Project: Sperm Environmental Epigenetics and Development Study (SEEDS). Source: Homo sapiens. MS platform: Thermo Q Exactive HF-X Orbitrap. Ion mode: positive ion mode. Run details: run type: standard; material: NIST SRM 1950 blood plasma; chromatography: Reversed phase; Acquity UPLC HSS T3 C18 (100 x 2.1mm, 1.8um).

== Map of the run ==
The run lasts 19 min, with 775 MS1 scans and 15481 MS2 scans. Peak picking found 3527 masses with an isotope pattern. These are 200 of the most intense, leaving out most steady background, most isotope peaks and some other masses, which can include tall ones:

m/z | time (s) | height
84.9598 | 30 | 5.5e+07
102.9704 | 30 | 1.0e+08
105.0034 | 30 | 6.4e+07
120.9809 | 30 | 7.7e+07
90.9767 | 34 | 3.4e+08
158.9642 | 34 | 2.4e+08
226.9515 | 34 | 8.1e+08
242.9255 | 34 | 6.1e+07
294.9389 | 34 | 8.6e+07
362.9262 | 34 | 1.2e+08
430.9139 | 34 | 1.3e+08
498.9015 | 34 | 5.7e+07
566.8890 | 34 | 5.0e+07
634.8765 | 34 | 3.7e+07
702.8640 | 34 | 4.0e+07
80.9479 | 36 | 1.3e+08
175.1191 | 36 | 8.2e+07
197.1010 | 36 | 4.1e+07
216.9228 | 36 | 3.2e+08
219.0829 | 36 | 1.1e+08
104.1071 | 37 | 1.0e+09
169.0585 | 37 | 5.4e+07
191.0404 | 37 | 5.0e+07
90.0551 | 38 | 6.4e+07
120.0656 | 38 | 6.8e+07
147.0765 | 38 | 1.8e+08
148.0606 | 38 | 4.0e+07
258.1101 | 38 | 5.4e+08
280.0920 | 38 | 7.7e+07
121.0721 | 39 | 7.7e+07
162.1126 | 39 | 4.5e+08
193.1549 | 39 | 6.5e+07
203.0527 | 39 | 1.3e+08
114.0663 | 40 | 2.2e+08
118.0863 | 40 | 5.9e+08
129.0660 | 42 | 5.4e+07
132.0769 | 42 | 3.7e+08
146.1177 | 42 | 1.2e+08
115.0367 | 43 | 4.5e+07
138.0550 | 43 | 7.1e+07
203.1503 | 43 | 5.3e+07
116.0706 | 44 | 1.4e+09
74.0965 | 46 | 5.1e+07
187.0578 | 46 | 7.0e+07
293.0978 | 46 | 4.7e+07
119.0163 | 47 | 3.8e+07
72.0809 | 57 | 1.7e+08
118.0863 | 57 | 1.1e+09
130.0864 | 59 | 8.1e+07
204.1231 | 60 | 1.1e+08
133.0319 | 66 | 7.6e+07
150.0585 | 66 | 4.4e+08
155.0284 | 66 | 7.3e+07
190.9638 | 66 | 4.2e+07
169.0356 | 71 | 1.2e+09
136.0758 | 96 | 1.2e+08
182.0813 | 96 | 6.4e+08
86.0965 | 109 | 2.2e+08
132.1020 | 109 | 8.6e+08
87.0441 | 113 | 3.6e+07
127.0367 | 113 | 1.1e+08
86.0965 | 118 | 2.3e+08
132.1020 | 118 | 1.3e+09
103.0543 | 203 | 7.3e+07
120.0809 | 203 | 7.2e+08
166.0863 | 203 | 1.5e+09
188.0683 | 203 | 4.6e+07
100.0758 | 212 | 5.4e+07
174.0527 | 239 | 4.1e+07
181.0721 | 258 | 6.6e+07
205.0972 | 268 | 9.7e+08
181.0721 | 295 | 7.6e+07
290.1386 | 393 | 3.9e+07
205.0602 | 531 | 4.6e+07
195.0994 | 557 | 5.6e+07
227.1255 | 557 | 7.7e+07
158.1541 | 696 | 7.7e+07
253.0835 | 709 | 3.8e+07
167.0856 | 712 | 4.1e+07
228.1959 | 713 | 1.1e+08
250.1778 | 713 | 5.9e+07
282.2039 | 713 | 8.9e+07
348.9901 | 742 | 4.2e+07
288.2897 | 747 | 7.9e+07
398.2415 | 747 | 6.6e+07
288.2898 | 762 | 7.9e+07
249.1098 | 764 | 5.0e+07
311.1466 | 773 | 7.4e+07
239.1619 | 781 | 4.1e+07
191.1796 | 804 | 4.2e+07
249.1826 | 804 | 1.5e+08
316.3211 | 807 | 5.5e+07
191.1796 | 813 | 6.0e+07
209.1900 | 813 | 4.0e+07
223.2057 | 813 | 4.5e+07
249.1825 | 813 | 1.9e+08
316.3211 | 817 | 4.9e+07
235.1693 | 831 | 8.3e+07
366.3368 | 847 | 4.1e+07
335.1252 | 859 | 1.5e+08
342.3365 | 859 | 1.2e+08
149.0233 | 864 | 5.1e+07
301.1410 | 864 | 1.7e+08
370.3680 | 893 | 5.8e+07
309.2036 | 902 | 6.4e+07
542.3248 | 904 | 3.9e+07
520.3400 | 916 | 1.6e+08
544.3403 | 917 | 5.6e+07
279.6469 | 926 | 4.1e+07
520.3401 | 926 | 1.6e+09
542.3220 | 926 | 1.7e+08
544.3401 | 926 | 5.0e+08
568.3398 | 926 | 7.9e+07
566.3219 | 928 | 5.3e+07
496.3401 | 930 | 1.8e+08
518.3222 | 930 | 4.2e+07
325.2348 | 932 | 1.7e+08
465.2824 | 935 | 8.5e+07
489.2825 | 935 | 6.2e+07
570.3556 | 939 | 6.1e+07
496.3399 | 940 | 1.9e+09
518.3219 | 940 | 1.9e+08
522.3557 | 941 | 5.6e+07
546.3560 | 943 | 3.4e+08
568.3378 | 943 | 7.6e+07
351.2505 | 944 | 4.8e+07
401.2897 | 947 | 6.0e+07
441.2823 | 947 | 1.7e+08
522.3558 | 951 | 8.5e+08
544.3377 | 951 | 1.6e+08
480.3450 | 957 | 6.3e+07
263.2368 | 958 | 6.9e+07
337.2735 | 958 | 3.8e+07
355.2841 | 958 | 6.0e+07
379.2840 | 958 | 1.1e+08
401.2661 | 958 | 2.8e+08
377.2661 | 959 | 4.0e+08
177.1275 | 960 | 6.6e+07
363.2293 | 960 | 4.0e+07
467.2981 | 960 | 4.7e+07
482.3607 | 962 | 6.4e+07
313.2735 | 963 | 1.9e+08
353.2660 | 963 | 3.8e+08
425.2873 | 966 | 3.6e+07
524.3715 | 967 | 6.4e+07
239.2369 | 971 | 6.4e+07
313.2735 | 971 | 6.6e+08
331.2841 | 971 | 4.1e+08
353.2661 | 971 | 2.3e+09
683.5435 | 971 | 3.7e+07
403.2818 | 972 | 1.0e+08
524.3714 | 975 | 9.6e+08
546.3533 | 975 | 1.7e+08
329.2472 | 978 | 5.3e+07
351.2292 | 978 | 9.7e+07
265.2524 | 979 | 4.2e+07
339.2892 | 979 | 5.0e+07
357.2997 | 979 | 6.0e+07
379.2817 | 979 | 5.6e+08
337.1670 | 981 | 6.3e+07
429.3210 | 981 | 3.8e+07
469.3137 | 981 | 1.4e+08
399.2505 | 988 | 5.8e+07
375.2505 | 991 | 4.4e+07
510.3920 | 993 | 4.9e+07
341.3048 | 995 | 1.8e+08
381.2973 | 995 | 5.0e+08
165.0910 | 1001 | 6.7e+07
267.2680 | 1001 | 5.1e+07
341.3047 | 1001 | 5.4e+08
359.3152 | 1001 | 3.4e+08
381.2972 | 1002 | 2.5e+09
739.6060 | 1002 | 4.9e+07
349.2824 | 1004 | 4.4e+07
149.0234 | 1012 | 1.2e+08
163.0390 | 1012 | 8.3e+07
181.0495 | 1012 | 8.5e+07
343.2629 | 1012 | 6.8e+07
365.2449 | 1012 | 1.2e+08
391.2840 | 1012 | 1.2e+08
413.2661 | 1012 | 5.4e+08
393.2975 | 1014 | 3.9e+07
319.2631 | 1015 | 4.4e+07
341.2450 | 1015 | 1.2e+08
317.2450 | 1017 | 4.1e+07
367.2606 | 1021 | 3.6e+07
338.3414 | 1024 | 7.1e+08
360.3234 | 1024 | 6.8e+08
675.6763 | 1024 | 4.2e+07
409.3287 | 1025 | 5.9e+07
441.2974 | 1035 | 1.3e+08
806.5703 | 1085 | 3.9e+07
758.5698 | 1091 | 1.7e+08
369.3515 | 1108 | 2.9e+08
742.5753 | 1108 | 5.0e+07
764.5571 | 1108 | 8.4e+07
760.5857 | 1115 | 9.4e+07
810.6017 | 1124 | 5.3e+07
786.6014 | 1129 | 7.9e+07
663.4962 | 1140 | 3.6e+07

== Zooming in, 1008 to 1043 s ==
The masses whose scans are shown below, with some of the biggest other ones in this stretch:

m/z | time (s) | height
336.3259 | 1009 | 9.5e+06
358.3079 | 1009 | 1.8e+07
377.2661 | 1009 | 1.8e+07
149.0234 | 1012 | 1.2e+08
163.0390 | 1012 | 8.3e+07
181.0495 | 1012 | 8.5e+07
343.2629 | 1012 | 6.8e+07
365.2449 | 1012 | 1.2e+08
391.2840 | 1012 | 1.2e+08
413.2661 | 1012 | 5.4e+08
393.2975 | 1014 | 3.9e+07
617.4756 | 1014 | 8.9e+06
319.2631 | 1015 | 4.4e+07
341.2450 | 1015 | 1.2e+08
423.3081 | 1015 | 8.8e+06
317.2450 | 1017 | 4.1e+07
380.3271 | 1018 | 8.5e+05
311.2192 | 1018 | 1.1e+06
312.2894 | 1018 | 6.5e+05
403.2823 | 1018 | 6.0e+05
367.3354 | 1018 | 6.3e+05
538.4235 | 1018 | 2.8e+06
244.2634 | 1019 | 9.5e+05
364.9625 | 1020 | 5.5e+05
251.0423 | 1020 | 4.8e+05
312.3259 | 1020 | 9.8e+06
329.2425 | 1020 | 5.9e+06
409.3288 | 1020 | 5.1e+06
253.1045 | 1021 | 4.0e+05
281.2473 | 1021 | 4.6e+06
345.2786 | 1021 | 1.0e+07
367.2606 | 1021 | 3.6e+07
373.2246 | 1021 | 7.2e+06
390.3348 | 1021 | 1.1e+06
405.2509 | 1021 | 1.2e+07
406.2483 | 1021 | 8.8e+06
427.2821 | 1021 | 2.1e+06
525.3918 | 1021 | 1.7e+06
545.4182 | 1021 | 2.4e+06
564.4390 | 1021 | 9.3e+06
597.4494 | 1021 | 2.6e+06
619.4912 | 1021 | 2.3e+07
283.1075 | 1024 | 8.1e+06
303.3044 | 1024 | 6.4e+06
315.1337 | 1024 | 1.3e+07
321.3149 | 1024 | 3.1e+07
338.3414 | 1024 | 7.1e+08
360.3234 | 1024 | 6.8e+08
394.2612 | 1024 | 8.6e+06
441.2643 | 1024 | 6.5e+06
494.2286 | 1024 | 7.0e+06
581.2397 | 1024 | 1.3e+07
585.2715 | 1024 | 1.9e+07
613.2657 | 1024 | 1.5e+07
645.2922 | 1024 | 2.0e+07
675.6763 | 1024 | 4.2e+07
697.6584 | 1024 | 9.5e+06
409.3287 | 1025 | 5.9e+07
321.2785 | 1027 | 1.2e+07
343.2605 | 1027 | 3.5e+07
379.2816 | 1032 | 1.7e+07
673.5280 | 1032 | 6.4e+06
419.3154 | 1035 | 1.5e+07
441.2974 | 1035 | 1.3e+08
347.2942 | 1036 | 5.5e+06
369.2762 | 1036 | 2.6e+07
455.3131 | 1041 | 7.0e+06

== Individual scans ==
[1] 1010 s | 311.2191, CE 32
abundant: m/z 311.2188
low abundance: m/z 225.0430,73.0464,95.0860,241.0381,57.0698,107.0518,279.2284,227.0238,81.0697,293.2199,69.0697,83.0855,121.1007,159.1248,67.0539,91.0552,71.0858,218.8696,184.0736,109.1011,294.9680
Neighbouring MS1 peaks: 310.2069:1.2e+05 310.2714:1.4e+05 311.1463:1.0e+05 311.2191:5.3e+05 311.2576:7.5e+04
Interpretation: Best ion formula, uncertain: C16H32NaO4+. A better scan would help confirm this.

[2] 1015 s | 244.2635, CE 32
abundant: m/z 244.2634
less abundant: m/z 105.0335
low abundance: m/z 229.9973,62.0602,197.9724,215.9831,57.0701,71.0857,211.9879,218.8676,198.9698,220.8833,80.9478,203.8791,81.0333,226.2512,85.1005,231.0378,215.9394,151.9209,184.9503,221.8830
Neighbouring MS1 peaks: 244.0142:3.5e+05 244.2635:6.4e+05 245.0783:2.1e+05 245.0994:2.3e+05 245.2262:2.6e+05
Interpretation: C15H34NO+; most likely C15H33NO as [M+H]+. No structure assigned.

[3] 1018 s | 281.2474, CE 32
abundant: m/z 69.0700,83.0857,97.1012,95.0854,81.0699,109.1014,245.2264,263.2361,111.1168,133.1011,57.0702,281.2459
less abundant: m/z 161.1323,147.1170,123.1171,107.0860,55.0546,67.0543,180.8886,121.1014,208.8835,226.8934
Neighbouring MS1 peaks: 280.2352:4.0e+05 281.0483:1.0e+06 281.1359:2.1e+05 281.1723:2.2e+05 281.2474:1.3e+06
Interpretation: The ion is C18H33O2+. Estimated probability 1.00.
Peak assignments:
55.0546 C4H7+
57.0702 C4H9+
67.0543 C5H7+
69.0700 C5H9+
81.0699 C6H9+
83.0857 C6H11+
95.0854 C7H11+
97.1012 C7H13+
107.0860 C8H11+
109.1014 C8H13+
111.1168 C8H15+
121.1014 C9H13+
123.1171 C9H15+
133.1011 C10H13+
147.1170 C11H15+
245.2264 C18H29+ (loss of 2 H2O)
281.2459 C18H33O2+ precursor

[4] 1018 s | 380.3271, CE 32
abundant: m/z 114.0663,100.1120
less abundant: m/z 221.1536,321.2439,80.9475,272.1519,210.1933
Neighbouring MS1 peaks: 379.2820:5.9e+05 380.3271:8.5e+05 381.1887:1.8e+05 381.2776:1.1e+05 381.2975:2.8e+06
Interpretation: Ranked ion formulas (unconfirmed): C22H42N3O2+ 0.72. The first would be C22H41N3O2 as [M+H]+. If C22H42N3O2+: fragment formulas: 221.1536 C14H21O2+, 114.0663 C4H8N3O+, 100.1120 C6H14N+.

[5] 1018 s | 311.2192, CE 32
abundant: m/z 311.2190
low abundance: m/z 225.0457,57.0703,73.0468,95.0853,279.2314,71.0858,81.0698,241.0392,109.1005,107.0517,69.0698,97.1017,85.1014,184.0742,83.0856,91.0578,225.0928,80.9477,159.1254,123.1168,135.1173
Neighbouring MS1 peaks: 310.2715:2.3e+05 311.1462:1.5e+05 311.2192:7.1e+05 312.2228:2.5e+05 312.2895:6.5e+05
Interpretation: Best ion formula, uncertain: C16H32NaO4+. A better scan would help confirm this.

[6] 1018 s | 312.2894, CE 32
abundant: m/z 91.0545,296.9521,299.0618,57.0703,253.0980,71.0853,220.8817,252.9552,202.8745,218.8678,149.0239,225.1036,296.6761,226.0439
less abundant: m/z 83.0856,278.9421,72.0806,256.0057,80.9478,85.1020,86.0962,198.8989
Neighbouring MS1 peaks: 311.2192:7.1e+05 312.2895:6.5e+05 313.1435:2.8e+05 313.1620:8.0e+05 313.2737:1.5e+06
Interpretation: The ion is C19H38NO2+. Another ion of the same compound would help confirm this.

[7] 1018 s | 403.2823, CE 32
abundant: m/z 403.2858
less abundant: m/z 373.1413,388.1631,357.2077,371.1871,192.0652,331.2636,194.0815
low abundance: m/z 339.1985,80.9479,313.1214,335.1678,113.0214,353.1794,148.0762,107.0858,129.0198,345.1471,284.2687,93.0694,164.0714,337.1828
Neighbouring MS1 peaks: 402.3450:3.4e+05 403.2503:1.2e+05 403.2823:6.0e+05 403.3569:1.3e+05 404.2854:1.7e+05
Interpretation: Low-mass fragments fit 107.0858 C8H11+.

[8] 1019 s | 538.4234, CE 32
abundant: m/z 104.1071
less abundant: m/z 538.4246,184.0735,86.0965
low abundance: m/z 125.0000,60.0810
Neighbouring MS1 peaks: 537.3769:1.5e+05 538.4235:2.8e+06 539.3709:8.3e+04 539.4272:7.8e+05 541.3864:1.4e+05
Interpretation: C28H61NO6P+; most likely C28H60NO6P as [M+H]+. No structure assigned. Estimated probability 0.88.
Peak assignments:
86.0965 C5H12N+
104.1071 C5H14NO+
125.0000 C2H6O4P+
184.0735 C5H15NO4P+
538.4246 C28H61NO6P+ precursor

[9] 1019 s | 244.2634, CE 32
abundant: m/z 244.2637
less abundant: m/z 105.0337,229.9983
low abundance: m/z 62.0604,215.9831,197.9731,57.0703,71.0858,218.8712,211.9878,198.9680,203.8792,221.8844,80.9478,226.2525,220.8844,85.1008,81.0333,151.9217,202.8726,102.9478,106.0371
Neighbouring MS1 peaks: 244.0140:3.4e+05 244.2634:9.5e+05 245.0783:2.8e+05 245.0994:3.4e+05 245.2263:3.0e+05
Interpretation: C15H34NO+; most likely C15H33NO as [M+H]+. No structure assigned.

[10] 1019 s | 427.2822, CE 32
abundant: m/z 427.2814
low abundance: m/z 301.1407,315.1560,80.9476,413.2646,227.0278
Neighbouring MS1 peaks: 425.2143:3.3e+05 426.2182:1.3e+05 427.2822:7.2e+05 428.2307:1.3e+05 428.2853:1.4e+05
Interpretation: Best ion formula, uncertain: C25H40NaO4+. Estimated probability 0.67.
Peak assignments:
301.1407 C16H22NaO4+
315.1560 C17H24NaO4+
427.2814 C25H40NaO4+ precursor
Chance of each structure for C25H40O4 [M+Na]+:
0.27 1-O-nonyl 2-O-octan-3-yl benzene-1,2-dicarboxylate, CCCCCCCCCOC(=O)c1ccccc1C(=O)OC(CC)CCCCC
0.05 1-O-(2-ethylhexyl) 2-O-nonan-2-yl benzene-1,2-dicarboxylate, CCCCCCCC(C)OC(=O)c1ccccc1C(=O)OCC(CC)CCCC
0.05 2-O-nonan-2-yl 1-O-octyl benzene-1,2-dicarboxylate, CCCCCCCCOC(=O)c1ccccc1C(=O)OC(C)CCCCCCC
0.04 CCCCCCCCCOC(=O)c1ccccc1C(=O)OC(C)CCCC(C)C
0.04 CC(C)CCCCCCOC(=O)c1ccccc1C(=O)OCCCCCC(C)C
0.55 none of these

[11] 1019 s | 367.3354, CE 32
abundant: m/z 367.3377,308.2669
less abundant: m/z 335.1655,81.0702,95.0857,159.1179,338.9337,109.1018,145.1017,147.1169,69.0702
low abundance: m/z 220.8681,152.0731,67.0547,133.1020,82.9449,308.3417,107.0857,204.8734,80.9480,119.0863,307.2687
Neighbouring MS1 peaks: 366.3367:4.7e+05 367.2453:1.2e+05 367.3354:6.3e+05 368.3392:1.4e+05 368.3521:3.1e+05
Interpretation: Best ion formula, uncertain: C27H43+. Estimated probability 0.66.
Peak assignments:
67.0547 C5H7+
69.0702 C5H9+
81.0702 C6H9+
95.0857 C7H11+
107.0857 C8H11+
109.1018 C8H13+
119.0863 C9H11+
133.1020 C10H13+
145.1017 C11H13+
147.1169 C11H15+
159.1179 C12H15+
367.3377 C27H43+ precursor
Chance of each structure for C27H46O2 [M+H-2H2O]+:
0.10 4beta-hydroxy-cholesterol (LMST01010014), CC(C)CCCC(C)C1CCC2C3CC=C4C(O)C(O)CCC4(C)C3CCC12C
0.05 cholest-5-ene-3beta,24-diol, CC(C)C(O)CCC(C)C1CCC2C3CC=C4CC(O)CCC4(C)C3CCC12C
0.04 25-Hydroxycholesterol, CC(CCCC(C)(C)O)C1CCC2C3CC=C4CC(O)CCC4(C)C3CCC12C
0.81 none of these

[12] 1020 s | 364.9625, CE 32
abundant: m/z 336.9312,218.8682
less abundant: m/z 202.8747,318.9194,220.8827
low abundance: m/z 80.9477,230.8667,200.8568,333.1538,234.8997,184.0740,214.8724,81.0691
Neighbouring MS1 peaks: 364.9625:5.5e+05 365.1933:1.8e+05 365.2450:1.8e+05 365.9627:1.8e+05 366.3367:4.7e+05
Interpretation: Likely inorganic or metal-containing ion. Estimated probability 0.80. The spectrum may be mixed.

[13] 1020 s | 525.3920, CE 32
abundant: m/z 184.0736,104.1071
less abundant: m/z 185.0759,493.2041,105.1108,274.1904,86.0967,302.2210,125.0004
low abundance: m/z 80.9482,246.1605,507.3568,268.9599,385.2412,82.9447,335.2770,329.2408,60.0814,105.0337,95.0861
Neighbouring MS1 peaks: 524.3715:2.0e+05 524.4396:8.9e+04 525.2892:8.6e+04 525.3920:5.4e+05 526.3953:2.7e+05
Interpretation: Low-mass fragments fit 104.1071 C5H14NO+, 86.0967 C5H12N+. Often a marker: 104.1071 (choline); isomers are possible.

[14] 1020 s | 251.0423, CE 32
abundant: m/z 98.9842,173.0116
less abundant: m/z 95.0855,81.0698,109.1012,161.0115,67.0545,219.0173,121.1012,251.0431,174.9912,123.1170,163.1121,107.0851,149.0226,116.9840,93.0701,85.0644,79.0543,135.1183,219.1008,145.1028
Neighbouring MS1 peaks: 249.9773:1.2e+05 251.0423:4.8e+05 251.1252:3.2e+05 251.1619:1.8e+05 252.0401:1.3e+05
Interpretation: Low-mass fragments fit 85.0644 C5H9O+, 67.0545 C5H7+. The spectrum may be mixed.

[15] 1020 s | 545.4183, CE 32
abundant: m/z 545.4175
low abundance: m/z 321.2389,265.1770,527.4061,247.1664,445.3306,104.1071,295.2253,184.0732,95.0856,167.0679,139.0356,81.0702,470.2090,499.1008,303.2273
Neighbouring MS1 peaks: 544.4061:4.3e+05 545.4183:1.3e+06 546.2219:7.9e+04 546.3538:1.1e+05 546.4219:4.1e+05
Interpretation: Low-mass fragments fit 104.1071 C5H14NO+, 95.0856 C7H11+, 81.0702 C6H9+. Often a marker: 104.1071 (choline); isomers are possible.

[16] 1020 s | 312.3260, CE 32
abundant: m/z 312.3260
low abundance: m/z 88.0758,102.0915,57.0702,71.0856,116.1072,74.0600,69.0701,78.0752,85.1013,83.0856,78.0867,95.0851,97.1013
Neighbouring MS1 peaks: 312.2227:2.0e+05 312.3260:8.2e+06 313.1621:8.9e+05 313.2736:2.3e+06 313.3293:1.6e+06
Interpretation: Tentatively Icosanamide, CCCCCCCCCCCCCCCCCCCC(N)=O or a related isomer (C20H41NO, [M+H]+). Estimated probability 0.53.
Peak assignments:
57.0702 C4H9+
69.0701 C5H9+
71.0856 C5H11+
74.0600 C3H8NO+
83.0856 C6H11+
85.1013 C6H13+
88.0758 C4H10NO+
95.0851 C7H11+
97.1013 C7H13+
102.0915 C5H12NO+
116.1072 C6H14NO+
312.3260 C20H42NO+ precursor
Chance of each structure for C20H41NO [M+H]+:
0.35 Icosanamide, CCCCCCCCCCCCCCCCCCCC(N)=O
0.65 none of these

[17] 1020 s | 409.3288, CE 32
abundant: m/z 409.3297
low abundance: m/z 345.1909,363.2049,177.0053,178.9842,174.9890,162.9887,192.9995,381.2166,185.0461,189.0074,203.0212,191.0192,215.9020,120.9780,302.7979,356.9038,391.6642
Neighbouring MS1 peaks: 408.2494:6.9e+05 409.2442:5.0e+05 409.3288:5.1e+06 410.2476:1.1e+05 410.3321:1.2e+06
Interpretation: The ion is C23H46NaO4+. Another ion of the same compound would help confirm this.

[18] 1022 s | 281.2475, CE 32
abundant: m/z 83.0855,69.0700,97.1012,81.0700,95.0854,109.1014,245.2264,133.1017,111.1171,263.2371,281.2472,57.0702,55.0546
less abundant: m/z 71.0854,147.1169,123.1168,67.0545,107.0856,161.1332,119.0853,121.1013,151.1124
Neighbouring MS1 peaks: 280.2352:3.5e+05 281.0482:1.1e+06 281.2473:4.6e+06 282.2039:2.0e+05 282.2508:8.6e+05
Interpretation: The ion is C18H33O2+. Estimated probability 1.00. Class: Fatty Acyls.
Peak assignments:
55.0546 C4H7+
57.0702 C4H9+
67.0545 C5H7+
69.0700 C5H9+
71.0854 C5H11+
81.0700 C6H9+
83.0855 C6H11+
95.0854 C7H11+
97.1012 C7H13+
107.0856 C8H11+
109.1014 C8H13+
111.1171 C8H15+
119.0853 C9H11+
121.1013 C9H13+
123.1168 C9H15+
133.1017 C10H13+
147.1169 C11H15+
151.1124 C10H15O+
245.2264 C18H29+ (loss of 2 H2O)
263.2371 C18H31O+ (loss of H2O)
281.2472 C18H33O2+ precursor

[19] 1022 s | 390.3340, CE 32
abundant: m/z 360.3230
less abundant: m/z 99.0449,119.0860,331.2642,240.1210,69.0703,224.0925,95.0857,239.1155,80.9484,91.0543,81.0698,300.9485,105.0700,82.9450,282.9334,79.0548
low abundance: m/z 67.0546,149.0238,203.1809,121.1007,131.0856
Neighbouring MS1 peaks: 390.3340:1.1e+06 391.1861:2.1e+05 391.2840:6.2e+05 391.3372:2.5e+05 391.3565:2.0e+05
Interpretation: Losses from the precursor: CH2O to 360.3230. Low-mass fragments fit 131.0856 C10H11+, 119.0860 C9H11+, 105.0700 C8H9+, 95.0857 C7H11+, 91.0543 C7H7+, 81.0698 C6H9+, 79.0548 C6H7+, 69.0703 C5H9+, 67.0546 C5H7+. Ranked ion formulas (unconfirmed): C23H45NNaO2+ 0.08.

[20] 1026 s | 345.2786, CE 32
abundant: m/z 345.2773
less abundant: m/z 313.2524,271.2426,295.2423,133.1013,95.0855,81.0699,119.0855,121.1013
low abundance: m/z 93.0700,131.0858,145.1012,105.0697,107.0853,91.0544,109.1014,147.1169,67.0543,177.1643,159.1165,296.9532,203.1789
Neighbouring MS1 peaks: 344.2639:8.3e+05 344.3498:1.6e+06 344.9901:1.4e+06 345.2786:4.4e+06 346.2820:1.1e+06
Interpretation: The ion is C23H37O2+. Estimated probability 0.99.
Peak assignments:
67.0543 C5H7+
81.0699 C6H9+
91.0544 C7H7+
93.0700 C7H9+
95.0855 C7H11+
105.0697 C8H9+
107.0853 C8H11+
109.1014 C8H13+
119.0855 C9H11+
121.1013 C9H13+
131.0858 C10H11+
133.1013 C10H13+
145.1012 C11H13+
147.1169 C11H15+
159.1165 C12H15+
177.1643 C13H21+
203.1789 C15H23+
271.2426 C20H31+ (loss of C3H6O2)
295.2423 C22H31+
313.2524 C22H33O+ (loss of CH4O)
345.2773 C23H37O2+ precursor

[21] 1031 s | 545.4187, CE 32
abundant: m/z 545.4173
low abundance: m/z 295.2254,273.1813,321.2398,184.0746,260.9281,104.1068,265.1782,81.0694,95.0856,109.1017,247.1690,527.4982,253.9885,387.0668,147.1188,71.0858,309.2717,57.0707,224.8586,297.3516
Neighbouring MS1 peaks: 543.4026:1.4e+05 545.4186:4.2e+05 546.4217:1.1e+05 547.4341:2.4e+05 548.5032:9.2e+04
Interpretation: Low-mass fragments fit 109.1017 C8H13+, 104.1068 C5H14NO+, 95.0856 C7H11+, 71.0858 C5H11+. Often a marker: 104.1068 (choline); isomers are possible.

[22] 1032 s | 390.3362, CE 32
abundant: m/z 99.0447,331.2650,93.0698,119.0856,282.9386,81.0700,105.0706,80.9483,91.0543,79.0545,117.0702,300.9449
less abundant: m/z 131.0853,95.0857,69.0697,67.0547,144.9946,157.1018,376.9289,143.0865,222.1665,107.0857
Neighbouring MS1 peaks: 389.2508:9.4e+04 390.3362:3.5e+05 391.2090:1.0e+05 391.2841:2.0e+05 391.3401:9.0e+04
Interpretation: Low-mass fragments fit 157.1018 C12H13+, 131.0853 C10H11+, 119.0856 C9H11+, 117.0702 C9H9+, 107.0857 C8H11+, 99.0447 C5H7O2+, 95.0857 C7H11+, 93.0698 C7H9+, 91.0543 C7H7+, 81.0700 C6H9+, 79.0545 C6H7+, 69.0697 C5H9+, 67.0547 C5H7+. Often a marker: 91.0543 (benzyl or tropylium); isomers are possible.

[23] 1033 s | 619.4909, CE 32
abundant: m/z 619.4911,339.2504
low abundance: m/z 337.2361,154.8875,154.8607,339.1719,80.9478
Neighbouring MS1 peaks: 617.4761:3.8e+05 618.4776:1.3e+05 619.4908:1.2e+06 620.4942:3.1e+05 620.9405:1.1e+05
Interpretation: Ranked ion formulas (unconfirmed): C36H68NaO6+ 0.19.

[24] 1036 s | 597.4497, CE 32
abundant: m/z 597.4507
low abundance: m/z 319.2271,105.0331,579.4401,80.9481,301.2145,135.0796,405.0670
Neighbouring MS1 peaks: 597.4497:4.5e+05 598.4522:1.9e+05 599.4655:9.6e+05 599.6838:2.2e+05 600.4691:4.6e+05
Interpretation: Best ion formula, uncertain: C36H62NaO5+. Another ion of the same compound would help confirm this. Estimated probability 0.67.
Peak assignments:
105.0331 C7H5O+
135.0796 C9H11O+
301.2145 C18H30NaO2+
319.2271 C20H31O3+
579.4401 C36H60NaO4+ (loss of H2O)
597.4507 C36H62NaO5+ precursor

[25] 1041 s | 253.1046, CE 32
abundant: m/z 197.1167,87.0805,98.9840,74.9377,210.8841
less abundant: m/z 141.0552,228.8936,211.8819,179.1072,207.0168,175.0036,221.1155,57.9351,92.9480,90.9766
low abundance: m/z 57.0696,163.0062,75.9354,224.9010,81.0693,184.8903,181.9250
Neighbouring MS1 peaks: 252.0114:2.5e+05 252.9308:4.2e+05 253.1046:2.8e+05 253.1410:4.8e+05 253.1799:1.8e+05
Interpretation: Low-mass fragments fit 141.0552 C7H9O3+, 87.0805 C5H11O+, 57.0696 C4H9+. The spectrum may be mixed.

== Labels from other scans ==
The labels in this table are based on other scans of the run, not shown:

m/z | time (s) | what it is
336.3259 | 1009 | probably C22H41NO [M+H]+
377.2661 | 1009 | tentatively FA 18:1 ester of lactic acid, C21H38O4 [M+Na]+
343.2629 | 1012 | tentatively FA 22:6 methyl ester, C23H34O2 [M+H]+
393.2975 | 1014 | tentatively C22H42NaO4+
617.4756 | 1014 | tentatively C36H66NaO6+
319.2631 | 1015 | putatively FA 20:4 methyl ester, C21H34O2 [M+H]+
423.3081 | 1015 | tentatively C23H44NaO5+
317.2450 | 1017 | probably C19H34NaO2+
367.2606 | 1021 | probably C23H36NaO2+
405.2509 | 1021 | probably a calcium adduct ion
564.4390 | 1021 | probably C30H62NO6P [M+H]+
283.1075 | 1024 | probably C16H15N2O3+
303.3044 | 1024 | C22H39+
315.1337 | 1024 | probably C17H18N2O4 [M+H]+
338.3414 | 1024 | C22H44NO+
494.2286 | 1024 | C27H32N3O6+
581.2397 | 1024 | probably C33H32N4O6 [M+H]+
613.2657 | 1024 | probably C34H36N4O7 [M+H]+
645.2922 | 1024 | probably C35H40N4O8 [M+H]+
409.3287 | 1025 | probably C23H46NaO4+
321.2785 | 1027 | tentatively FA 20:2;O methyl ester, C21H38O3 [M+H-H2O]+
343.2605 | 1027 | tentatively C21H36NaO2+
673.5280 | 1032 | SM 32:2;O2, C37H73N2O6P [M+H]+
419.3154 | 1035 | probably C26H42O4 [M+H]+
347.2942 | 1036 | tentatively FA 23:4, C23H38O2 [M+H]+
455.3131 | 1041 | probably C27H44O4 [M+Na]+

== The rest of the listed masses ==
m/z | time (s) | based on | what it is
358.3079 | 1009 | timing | probably [M+Na]+ of the molecule that gives 336.3259 (C22H41NO)
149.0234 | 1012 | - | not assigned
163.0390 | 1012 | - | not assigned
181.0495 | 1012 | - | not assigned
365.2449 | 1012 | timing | probably [M+Na]+ of the molecule that gives 343.2629 (tentatively FA 22:6 methyl ester)
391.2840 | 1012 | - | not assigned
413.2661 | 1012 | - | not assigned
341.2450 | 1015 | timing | probably [M+Na]+ of the molecule that gives 319.2631 (putatively FA 20:4 methyl ester)
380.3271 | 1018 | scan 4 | not assigned
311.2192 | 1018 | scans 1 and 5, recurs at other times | tentatively C16H32NaO4+ (perhaps background, or a peak's tail)
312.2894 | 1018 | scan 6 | probably C19H38NO2+
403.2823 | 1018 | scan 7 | not assigned
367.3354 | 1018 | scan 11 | tentatively C27H43+
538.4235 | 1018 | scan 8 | probably C28H60NO6P [M+H]+
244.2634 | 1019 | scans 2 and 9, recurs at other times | probably C15H33NO [M+H]+ (perhaps background, or a peak's tail)
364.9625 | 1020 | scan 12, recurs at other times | probably an inorganic or metal-containing ion (perhaps background, or a peak's tail)
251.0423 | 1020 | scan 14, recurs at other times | not assigned (perhaps background, or a peak's tail)
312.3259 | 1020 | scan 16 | tentatively Icosanamide or an isomer, C20H41NO [M+H]+
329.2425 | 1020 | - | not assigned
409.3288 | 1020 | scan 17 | probably C23H46NaO4+
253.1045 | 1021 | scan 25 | not assigned
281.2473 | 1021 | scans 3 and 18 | C18H33O2+
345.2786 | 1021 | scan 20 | C23H37O2+
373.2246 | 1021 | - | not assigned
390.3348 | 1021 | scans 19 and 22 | not assigned
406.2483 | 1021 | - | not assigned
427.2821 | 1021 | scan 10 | tentatively C25H40NaO4+
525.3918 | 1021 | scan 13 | not assigned
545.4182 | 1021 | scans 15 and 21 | not assigned
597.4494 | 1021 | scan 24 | tentatively C36H62NaO5+
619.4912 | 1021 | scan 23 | not assigned
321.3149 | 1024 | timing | probably [M+H-NH3]+ of the molecule that gives 338.3414 (C22H43NO)
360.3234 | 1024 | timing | probably [M+Na]+ of the molecule that gives 338.3414 (C22H43NO)
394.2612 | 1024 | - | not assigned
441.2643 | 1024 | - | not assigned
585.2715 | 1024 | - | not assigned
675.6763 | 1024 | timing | probably [2M+H]+ of the molecule that gives 338.3414 (C22H43NO)
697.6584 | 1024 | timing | probably [2M+Na]+ of the molecule that gives 338.3414 (C22H43NO)
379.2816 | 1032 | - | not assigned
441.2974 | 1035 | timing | probably [M+Na]+ of the molecule that gives 419.3154 (C26H42O4)
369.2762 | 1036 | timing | probably [M+Na]+ of the molecule that gives 347.2942 (tentatively FA 23:4)

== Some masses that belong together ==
- At 1009 s, 2 masses probably come from one molecule, C22H41NO: 336.3259 [M+H]+ and 358.3079 [M+Na]+.
- At 1012 s, 2 masses probably come from one molecule, tentatively FA 22:6 methyl ester (C23H34O2): 343.2629 [M+H]+ and 365.2449 [M+Na]+.
- At 1015 s, 2 masses probably come from one molecule, putatively FA 20:4 methyl ester (C21H34O2): 319.2631 [M+H]+ and 341.2450 [M+Na]+.
- At 1024 s, 5 masses probably come from one molecule, C22H43NO: 338.3414 [M+H]+, 360.3234 [M+Na]+, 675.6763 [2M+H]+, 697.6584 [2M+Na]+ and 321.3149 [M+H-NH3]+.
- At 1035 s, 2 masses probably come from one molecule, C26H42O4: 419.3154 [M+H]+ and 441.2974 [M+Na]+.
- At 1036 s, 2 masses probably come from one molecule, tentatively FA 23:4 (C23H38O2): 347.2942 [M+H]+ and 369.2762 [M+Na]+.